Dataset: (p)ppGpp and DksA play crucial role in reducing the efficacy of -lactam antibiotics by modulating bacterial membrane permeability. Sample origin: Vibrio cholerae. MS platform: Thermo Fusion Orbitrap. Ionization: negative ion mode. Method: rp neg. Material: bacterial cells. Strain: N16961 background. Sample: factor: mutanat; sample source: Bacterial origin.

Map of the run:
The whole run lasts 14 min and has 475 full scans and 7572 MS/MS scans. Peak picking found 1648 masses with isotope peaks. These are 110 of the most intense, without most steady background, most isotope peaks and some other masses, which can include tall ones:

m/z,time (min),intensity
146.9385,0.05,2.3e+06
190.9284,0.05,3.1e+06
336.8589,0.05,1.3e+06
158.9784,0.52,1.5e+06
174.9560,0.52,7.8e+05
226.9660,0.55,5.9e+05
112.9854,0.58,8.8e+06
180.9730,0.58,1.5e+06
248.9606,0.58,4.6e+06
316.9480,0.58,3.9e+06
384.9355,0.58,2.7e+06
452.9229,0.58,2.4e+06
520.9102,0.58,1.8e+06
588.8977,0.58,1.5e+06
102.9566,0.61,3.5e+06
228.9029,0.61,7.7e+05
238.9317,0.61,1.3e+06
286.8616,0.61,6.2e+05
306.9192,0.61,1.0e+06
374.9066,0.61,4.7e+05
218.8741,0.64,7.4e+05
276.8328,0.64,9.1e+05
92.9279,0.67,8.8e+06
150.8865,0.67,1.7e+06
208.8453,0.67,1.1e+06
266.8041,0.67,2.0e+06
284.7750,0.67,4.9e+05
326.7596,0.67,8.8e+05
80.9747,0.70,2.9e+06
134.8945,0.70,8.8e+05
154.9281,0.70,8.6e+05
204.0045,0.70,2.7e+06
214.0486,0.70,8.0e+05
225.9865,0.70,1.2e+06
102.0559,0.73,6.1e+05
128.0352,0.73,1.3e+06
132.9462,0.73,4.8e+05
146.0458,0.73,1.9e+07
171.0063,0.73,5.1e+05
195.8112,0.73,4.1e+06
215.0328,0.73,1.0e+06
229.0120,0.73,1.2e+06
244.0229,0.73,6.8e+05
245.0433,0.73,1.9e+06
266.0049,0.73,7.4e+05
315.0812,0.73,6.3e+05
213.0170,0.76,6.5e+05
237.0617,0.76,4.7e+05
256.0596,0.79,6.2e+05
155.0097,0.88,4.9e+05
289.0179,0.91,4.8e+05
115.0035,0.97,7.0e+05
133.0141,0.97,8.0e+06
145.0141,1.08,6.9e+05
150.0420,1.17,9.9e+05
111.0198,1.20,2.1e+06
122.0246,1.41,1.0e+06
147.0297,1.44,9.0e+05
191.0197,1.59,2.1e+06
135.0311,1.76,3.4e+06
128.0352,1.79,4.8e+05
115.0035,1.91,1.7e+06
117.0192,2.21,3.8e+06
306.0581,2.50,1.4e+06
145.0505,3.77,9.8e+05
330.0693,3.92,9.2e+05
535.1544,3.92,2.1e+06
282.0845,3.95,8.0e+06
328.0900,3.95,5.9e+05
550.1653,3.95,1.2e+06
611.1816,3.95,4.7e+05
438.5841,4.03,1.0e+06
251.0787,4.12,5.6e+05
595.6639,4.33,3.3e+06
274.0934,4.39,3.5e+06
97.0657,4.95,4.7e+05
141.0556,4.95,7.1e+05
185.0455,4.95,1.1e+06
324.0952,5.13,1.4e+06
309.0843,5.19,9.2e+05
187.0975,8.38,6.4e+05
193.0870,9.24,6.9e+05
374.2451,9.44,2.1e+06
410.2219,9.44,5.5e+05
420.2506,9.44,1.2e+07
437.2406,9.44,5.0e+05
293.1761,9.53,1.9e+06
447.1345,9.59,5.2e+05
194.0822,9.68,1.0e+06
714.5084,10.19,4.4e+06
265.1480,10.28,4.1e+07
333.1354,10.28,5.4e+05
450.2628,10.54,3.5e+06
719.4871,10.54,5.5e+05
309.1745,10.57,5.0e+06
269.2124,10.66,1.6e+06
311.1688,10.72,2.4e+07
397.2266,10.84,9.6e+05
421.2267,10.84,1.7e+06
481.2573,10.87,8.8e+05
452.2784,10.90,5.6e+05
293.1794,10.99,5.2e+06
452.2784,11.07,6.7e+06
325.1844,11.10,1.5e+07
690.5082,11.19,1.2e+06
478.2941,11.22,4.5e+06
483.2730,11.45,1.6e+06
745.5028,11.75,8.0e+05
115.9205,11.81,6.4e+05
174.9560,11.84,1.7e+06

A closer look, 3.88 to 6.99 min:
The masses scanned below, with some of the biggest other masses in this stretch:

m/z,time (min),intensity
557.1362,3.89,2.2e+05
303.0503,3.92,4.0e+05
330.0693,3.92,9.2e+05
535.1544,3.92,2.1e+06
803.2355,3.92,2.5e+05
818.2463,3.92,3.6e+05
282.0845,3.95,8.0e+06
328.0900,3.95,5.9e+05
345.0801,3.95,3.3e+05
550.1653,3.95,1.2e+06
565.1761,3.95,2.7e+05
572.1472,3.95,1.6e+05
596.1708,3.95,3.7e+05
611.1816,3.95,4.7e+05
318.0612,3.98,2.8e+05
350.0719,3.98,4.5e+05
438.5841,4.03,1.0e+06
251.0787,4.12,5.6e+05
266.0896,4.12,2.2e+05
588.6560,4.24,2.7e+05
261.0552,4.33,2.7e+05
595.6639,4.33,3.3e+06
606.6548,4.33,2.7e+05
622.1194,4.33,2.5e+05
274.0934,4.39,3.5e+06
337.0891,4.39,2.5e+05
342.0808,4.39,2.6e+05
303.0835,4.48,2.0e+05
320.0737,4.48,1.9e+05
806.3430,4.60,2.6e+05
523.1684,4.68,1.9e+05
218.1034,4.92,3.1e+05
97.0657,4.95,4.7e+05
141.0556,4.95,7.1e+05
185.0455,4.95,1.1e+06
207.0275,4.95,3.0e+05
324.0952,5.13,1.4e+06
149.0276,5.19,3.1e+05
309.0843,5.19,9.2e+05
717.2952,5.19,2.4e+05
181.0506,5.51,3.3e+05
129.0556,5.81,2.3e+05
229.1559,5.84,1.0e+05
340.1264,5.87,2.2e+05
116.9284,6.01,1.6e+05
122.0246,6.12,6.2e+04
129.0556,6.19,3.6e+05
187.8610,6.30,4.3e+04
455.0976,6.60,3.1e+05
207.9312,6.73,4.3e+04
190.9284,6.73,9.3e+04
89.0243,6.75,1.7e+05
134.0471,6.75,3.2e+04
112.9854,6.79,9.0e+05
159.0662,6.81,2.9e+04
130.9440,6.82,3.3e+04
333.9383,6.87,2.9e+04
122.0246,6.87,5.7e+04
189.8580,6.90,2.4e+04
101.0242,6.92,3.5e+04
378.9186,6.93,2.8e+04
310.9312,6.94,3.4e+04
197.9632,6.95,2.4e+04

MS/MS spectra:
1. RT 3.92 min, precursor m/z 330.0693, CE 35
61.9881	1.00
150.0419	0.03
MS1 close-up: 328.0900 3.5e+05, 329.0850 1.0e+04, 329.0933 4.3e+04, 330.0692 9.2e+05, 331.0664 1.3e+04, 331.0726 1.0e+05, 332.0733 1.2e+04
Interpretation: Precursor ion composition C10H12N5O8-; no structure assigned.

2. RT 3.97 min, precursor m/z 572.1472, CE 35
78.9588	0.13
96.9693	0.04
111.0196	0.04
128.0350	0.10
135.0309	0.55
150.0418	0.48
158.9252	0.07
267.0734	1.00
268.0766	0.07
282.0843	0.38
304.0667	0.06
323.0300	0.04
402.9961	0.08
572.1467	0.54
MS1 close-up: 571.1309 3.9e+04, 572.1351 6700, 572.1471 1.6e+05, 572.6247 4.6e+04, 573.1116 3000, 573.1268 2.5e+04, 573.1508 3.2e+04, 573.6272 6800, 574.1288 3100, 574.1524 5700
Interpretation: Unassigned.

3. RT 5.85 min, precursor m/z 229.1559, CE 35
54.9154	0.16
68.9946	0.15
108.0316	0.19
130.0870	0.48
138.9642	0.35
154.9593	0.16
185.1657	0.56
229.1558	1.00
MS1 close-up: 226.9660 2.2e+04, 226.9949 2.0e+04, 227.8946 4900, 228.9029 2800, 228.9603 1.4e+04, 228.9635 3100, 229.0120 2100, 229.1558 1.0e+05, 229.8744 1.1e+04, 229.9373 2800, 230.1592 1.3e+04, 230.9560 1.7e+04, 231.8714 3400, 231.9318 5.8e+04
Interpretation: C11H21N2O3-; most likely C11H22N2O3 as [M-H]-. No structure assigned. Likely class: Carboxylic acids and derivatives.
Annotated peaks:
m/z 130.0870 C6H12NO2-
m/z 185.1657 C10H21N2O-
m/z 229.1558 precursor
Chance of each structure for C11H22N2O3 [M-H]-:
Valylleucine, CC(C)CC(NC(=O)C(N)C(C)C)C(=O)O 19%
ValylIsoleucine, CCC(C)C(NC(=O)C(N)C(C)C)C(=O)O 10%
something else 71%

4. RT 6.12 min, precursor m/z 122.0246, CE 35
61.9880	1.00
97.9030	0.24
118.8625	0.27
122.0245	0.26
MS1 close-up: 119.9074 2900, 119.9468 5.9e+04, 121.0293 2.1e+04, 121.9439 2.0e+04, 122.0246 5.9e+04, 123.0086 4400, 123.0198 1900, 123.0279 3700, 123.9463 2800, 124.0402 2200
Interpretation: Ion formula probably C6H4NO2-. This scan alone may not settle the call. Some main peaks are unassigned, so the spectrum may be mixed.

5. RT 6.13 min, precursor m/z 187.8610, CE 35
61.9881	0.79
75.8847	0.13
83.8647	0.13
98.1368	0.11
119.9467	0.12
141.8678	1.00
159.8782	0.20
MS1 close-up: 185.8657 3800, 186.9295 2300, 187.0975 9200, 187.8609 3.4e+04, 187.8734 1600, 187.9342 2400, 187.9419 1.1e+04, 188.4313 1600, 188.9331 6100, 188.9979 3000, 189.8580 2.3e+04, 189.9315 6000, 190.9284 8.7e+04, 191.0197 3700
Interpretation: Likely inorganic or metal-containing ion.

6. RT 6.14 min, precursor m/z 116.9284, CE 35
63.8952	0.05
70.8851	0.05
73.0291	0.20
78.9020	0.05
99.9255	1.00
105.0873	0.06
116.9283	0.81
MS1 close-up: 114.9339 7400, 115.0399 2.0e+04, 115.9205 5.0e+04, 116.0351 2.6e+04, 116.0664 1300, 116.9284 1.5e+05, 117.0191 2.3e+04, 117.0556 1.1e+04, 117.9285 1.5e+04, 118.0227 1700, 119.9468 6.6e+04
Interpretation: Likely inorganic or metal-containing ion. This scan alone may not settle the call.

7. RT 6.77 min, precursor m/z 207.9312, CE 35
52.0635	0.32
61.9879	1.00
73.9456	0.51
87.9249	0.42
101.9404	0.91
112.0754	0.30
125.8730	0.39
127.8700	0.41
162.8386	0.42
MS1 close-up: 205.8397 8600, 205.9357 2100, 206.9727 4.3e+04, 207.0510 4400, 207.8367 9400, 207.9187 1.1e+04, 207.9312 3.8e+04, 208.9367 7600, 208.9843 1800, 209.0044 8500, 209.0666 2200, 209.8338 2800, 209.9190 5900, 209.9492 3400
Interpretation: Likely inorganic or metal-containing ion.

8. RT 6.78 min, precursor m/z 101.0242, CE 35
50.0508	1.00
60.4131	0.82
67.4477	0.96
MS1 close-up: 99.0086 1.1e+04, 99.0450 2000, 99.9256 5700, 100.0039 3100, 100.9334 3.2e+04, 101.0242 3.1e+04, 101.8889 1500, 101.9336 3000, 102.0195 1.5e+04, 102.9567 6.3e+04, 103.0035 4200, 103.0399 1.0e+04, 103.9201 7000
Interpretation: Ion formula probably C4H5O3-. May be an in-source fragment. Some main peaks are unassigned, so the spectrum may be mixed. The spectrum may be mixed.

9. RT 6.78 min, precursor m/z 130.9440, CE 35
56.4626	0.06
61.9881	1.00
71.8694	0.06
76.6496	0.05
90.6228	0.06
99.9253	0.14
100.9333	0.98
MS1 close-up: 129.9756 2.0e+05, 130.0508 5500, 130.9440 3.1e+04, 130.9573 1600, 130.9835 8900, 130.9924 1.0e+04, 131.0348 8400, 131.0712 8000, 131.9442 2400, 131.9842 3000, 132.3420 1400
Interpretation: Likely inorganic or metal-containing ion. The spectrum may be mixed.

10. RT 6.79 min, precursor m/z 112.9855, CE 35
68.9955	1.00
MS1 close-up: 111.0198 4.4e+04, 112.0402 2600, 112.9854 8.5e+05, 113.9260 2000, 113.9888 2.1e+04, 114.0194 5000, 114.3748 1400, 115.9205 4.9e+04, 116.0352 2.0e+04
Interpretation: Tentatively Trifluoroacetic acid, O=C(O)C(F)(F)F (C2HF3O2, [M-H]-). Likely class: Carboxylic acids and derivatives.
Annotated peaks:
m/z 68.9955 CF3-
Chance of each structure for C2HF3O2 [M-H]-:
Trifluoroacetic acid, O=C(O)C(F)(F)F 60%
something else 40%

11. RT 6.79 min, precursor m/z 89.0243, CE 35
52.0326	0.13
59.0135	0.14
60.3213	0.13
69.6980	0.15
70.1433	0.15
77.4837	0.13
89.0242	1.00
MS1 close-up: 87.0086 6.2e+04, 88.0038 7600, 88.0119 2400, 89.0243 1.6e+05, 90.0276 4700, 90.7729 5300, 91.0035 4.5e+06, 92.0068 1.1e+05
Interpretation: The ion is C3H5O3-. May be an in-source fragment.

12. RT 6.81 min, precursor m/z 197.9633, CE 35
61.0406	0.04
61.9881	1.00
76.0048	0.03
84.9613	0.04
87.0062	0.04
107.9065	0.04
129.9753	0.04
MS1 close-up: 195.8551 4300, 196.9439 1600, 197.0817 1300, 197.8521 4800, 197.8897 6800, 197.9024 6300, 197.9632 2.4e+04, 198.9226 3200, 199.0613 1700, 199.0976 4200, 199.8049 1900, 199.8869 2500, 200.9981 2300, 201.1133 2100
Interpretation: Ranked ion formulas (unconfirmed): C4H5ClNO4S-, score 0.31.

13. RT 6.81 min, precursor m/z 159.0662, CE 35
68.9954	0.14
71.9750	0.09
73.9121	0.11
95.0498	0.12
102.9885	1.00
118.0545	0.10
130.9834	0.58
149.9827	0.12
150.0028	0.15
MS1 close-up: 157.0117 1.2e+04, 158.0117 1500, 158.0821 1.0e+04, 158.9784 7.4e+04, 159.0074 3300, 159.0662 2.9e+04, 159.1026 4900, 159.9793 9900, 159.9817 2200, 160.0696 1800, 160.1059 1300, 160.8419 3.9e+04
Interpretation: No annotation. The spectrum may be mixed.

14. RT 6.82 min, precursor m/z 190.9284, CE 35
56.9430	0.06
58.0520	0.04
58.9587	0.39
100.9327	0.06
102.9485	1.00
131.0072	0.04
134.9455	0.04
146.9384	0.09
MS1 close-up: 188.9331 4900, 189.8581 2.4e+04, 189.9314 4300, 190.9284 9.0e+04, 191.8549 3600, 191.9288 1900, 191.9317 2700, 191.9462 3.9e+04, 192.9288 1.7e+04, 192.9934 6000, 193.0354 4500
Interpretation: Likely inorganic or metal-containing ion.

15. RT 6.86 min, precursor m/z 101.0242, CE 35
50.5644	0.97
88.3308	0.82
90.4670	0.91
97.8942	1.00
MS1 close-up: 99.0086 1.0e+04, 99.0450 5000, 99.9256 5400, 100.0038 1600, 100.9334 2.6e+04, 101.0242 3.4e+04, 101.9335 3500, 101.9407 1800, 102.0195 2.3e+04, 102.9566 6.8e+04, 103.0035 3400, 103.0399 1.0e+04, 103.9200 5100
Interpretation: Ion formula probably C4H5O3-. May be an in-source fragment. Some main peaks are unassigned, so the spectrum may be mixed.

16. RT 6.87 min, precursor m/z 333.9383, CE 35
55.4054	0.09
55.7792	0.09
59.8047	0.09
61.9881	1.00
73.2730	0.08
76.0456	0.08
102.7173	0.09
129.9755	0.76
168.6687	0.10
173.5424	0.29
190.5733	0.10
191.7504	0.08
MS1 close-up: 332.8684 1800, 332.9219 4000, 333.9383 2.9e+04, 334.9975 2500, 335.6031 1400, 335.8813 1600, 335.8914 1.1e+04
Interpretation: Reads as salt cluster ion (C4NO7F6Na2-). This scan alone may not settle the call.

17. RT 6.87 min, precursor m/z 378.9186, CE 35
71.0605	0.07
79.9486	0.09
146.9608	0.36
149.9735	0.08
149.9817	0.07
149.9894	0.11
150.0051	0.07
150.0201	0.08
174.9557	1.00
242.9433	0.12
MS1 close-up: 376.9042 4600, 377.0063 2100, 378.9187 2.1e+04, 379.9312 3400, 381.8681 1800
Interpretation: Likely inorganic or metal-containing ion.

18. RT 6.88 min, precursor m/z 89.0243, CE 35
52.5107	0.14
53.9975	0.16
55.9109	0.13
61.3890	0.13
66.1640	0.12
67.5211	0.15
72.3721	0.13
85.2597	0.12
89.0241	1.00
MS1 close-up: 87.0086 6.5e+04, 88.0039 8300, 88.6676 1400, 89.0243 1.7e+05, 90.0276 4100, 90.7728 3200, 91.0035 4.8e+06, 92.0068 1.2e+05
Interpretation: The ion is C3H5O3-. This scan alone may not settle the call. Some main peaks are unassigned, so the spectrum may be mixed.

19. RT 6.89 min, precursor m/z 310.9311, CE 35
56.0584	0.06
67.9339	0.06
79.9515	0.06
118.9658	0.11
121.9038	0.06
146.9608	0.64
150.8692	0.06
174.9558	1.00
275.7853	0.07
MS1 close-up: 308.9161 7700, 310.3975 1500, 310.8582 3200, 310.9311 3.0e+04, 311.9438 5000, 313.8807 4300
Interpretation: Likely inorganic or metal-containing ion.

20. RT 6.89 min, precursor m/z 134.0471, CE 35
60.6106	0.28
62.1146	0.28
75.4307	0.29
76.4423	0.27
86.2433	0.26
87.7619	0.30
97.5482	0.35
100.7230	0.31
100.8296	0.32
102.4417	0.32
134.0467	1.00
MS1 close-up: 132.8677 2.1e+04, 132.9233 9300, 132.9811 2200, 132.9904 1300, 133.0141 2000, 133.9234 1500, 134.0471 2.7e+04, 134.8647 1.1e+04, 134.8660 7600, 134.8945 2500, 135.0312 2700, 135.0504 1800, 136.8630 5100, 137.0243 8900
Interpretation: Ion formula probably C5H4N5-. This scan alone may not settle the call. Some main peaks are unassigned, so the spectrum may be mixed.

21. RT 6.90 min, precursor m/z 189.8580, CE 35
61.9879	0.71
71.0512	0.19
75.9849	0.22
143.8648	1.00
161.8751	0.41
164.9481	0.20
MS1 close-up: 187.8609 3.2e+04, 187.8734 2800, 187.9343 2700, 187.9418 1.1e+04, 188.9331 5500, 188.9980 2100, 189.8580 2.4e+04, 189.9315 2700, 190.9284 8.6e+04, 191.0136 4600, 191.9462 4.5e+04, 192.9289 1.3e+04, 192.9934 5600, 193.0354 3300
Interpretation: Likely inorganic or metal-containing ion. This scan alone may not settle the call.

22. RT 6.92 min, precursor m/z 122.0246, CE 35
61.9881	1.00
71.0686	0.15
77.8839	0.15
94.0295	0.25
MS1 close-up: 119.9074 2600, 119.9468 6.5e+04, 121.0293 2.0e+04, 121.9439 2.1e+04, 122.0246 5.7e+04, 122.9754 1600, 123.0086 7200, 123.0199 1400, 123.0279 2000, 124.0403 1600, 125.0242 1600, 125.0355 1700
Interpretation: Ion formula probably C6H4NO2-. This scan alone may not settle the call. Some main peaks are unassigned, so the spectrum may be mixed.

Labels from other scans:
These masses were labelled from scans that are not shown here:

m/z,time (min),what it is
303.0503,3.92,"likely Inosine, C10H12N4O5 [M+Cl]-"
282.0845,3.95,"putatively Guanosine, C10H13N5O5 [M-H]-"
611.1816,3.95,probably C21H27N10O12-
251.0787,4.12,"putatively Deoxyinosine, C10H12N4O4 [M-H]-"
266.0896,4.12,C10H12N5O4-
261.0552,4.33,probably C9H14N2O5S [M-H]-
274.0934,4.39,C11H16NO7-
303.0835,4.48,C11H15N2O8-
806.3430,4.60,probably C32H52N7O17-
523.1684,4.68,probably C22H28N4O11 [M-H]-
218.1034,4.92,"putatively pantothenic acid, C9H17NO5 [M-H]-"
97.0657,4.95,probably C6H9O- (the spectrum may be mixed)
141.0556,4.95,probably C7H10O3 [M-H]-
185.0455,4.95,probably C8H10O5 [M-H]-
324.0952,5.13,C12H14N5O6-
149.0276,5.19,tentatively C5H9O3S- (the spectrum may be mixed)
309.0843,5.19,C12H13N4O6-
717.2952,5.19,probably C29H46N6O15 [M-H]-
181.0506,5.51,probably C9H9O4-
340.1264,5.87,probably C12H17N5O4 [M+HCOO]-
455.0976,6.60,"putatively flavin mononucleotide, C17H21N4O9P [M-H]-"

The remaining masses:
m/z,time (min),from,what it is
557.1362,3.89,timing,probably [2M+Na-2H]- of the molecule that gives 303.0503 (likely Inosine)
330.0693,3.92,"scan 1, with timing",probably [M+NO3]- of the molecule that gives 303.0503 (likely Inosine)
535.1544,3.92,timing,probably [2M-H]- of the molecule that gives 303.0503 (likely Inosine)
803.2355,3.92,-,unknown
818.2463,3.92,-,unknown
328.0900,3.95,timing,probably [M+HCOO]- of the molecule that gives 282.0845 (putatively Guanosine)
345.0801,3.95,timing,probably [M+NO3]- of the molecule that gives 282.0845 (putatively Guanosine)
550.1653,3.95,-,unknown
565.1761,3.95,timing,probably [2M-H]- of the molecule that gives 282.0845 (putatively Guanosine)
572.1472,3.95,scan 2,unknown
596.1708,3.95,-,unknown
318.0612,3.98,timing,probably [M+Cl]- of the molecule that gives 282.0845 (putatively Guanosine)
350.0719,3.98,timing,probably [M-H+HCOONa]- of the molecule that gives 282.0845 (putatively Guanosine)
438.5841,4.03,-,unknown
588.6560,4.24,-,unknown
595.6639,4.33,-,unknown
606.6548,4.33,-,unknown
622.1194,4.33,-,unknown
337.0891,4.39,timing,probably [M+NO3]- of the molecule that gives 274.0934 (C11H17NO7)
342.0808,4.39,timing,probably [M-H+HCOONa]- of the molecule that gives 274.0934 (C11H17NO7)
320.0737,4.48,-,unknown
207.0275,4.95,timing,probably [M+Na-2H]- of the molecule that gives 185.0455 (C8H10O5)
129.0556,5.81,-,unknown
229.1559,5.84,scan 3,probably C11H22N2O3 [M-H]-
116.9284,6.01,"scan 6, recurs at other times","probably an inorganic or metal-containing ion (perhaps background, or a peak's tail)"
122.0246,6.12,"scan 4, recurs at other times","tentatively C6H4NO2- (the spectrum may be mixed) (perhaps background, or a peak's tail)"
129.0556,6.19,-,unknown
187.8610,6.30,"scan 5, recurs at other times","probably an inorganic or metal-containing ion (perhaps background, or a peak's tail)"
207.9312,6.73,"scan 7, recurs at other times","probably an inorganic or metal-containing ion (perhaps background, or a peak's tail)"
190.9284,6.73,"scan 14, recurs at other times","probably an inorganic or metal-containing ion (perhaps background, or a peak's tail)"
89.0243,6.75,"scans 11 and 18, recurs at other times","probably C3H5O3- (perhaps background, or a peak's tail)"
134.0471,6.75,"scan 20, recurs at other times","tentatively C5H4N5- (the spectrum may be mixed) (perhaps background, or a peak's tail)"
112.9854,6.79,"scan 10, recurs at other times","tentatively Trifluoroacetic acid, C2HF3O2 [M-H]-, usually a lab contaminant (perhaps background, or a peak's tail)"
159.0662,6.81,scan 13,unknown
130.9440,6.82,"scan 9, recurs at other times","probably an inorganic or metal-containing ion (perhaps background, or a peak's tail)"
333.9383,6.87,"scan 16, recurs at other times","probably a salt cluster ion (perhaps background, or a peak's tail)"
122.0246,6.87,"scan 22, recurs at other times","tentatively C6H4NO2- (the spectrum may be mixed) (perhaps background, or a peak's tail)"
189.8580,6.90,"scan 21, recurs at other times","probably an inorganic or metal-containing ion (perhaps background, or a peak's tail)"
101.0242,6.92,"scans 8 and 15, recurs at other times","tentatively C4H5O3- (the spectrum may be mixed) (perhaps background, or a peak's tail)"
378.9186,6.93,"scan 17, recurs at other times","probably an inorganic or metal-containing ion (perhaps background, or a peak's tail)"
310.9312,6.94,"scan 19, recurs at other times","probably an inorganic or metal-containing ion (perhaps background, or a peak's tail)"
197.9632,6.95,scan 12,unknown

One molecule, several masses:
- At 3.92 min, 4 masses probably come from one molecule, likely Inosine (C10H12N4O5): 303.0503 [M+Cl]-, 330.0693 [M+NO3]-, 535.1544 [2M-H]- and 557.1362 [2M+Na-2H]-.
- At 3.95 min, 6 masses probably come from one molecule, putatively Guanosine (C10H13N5O5): 282.0845 [M-H]-, 328.0900 [M+HCOO]-, 318.0612 [M+Cl]-, 345.0801 [M+NO3]-, 350.0719 [M-H+HCOONa]- and 565.1761 [2M-H]-.
- At 4.39 min, 3 masses probably come from one molecule, C11H17NO7: 274.0934 [M-H]-, 337.0891 [M+NO3]- and 342.0808 [M-H+HCOONa]-.
- At 4.95 min, 2 masses probably come from one molecule, C8H10O5: 185.0455 [M-H]- and 207.0275 [M+Na-2H]-.